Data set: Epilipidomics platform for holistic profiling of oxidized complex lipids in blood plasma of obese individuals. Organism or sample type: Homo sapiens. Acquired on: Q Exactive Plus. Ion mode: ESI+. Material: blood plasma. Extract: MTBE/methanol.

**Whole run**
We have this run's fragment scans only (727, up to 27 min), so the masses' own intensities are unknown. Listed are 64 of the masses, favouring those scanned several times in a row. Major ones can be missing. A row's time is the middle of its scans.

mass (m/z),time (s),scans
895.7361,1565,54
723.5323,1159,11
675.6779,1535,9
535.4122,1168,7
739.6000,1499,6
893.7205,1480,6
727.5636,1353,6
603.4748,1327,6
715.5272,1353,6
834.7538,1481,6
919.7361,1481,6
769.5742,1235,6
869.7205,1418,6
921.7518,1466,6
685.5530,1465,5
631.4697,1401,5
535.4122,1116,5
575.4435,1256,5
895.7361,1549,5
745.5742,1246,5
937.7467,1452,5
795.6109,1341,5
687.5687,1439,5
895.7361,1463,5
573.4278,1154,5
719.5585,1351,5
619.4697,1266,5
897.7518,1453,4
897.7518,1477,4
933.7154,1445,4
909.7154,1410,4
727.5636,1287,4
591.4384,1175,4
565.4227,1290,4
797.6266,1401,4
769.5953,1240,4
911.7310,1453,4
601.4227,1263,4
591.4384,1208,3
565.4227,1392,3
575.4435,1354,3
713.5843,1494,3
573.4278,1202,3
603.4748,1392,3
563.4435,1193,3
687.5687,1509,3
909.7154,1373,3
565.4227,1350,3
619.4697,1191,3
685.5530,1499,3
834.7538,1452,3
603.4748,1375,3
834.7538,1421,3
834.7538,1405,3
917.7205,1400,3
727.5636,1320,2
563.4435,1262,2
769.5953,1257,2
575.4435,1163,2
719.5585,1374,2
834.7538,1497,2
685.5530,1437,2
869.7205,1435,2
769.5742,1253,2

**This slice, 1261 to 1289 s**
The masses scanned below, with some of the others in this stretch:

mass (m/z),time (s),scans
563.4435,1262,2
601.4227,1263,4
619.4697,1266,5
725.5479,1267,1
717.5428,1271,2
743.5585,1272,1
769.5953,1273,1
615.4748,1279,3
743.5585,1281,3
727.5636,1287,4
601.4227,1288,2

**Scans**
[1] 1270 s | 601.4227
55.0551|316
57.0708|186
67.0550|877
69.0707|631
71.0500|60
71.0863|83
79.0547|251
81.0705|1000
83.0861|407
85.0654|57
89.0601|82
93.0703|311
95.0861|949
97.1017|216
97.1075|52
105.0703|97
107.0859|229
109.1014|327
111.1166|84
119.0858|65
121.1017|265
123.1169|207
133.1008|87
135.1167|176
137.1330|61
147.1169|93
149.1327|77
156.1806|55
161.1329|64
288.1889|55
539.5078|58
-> Low-mass fragments fit 109.1014 C8H13+, 95.0861 C7H11+, 93.0703 C7H9+, 83.0861 C6H11+, 81.0705 C6H9+. No formula scored well. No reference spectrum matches.

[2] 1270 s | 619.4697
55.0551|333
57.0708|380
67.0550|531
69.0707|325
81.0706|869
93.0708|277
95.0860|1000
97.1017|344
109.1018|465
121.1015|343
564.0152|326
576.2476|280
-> Ion formula probably C41H63O4+.

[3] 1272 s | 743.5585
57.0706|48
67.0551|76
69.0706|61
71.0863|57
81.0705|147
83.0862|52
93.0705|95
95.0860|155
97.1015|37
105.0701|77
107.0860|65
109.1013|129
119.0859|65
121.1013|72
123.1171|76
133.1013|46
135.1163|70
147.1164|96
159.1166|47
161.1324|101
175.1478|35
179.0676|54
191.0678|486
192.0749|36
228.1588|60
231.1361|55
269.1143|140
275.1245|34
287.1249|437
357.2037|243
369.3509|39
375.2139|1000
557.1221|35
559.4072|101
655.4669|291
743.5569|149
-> Assigned ions: 191.0678 C9H12NaO3+, 161.1324 C12H17+, 109.1013 C8H13+, 95.0860 C7H11+, 93.0705 C7H9+, 81.0705 C6H9+. Ion formula probably C47H76NaO5+.

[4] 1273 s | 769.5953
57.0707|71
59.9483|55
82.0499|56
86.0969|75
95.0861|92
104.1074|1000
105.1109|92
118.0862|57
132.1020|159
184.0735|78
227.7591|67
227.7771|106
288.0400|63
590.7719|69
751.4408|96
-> Low-mass fragments fit 132.1020 C6H14NO2+, 104.1074 C5H14NO+, 95.0861 C7H11+, 86.0969 C5H12N+. Possible markers: 104.1074 (choline). No formula scored well. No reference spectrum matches.

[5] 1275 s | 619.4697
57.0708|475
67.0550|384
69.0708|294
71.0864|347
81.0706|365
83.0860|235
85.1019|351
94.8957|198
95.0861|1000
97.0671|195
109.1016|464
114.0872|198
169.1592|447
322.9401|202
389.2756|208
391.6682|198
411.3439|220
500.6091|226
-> Ion formula probably C41H63O4+.

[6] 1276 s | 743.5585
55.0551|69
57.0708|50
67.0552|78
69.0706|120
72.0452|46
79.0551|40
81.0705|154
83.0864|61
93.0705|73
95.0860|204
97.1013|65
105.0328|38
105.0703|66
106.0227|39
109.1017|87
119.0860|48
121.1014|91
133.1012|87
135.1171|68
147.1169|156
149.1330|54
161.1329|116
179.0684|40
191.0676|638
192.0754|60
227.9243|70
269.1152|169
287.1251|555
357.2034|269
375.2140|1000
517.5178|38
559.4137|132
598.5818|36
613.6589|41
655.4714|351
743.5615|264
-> Peaks explained: 655.4714 C42H64NaO4+, 95.0860 C7H11+. Ion formula probably C47H76NaO5+.

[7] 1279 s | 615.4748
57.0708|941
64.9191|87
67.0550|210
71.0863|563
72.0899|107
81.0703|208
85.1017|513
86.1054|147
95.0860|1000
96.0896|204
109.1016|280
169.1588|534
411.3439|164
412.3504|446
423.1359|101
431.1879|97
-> Low-mass fragments fit 109.1016 C8H13+, 95.0860 C7H11+, 85.1017 C6H13+, 81.0703 C6H9+. No formula scored well. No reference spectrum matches.

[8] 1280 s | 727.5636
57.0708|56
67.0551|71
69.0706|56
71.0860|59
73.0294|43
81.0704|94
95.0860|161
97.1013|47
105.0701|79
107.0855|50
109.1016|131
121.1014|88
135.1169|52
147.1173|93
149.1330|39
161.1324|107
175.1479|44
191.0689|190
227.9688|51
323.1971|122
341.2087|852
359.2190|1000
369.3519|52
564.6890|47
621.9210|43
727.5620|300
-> Fragment formulas: 191.0689 C9H12NaO3+, 109.1016 C8H13+, 95.0860 C7H11+. Ion formula probably C47H76NaO4+.

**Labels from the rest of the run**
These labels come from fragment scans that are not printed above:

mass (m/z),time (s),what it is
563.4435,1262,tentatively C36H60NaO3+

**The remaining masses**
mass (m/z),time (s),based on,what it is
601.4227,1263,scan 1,no label
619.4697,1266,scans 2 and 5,tentatively C41H63O4+
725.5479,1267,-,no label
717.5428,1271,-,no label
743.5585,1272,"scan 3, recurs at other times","tentatively C47H76NaO5+ (perhaps background, or a peak's tail)"
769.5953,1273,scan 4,no label
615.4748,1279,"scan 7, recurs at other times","no label (perhaps background, or a peak's tail)"
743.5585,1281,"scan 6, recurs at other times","tentatively C47H76NaO5+ (perhaps background, or a peak's tail)"
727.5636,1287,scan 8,tentatively C47H76NaO4+
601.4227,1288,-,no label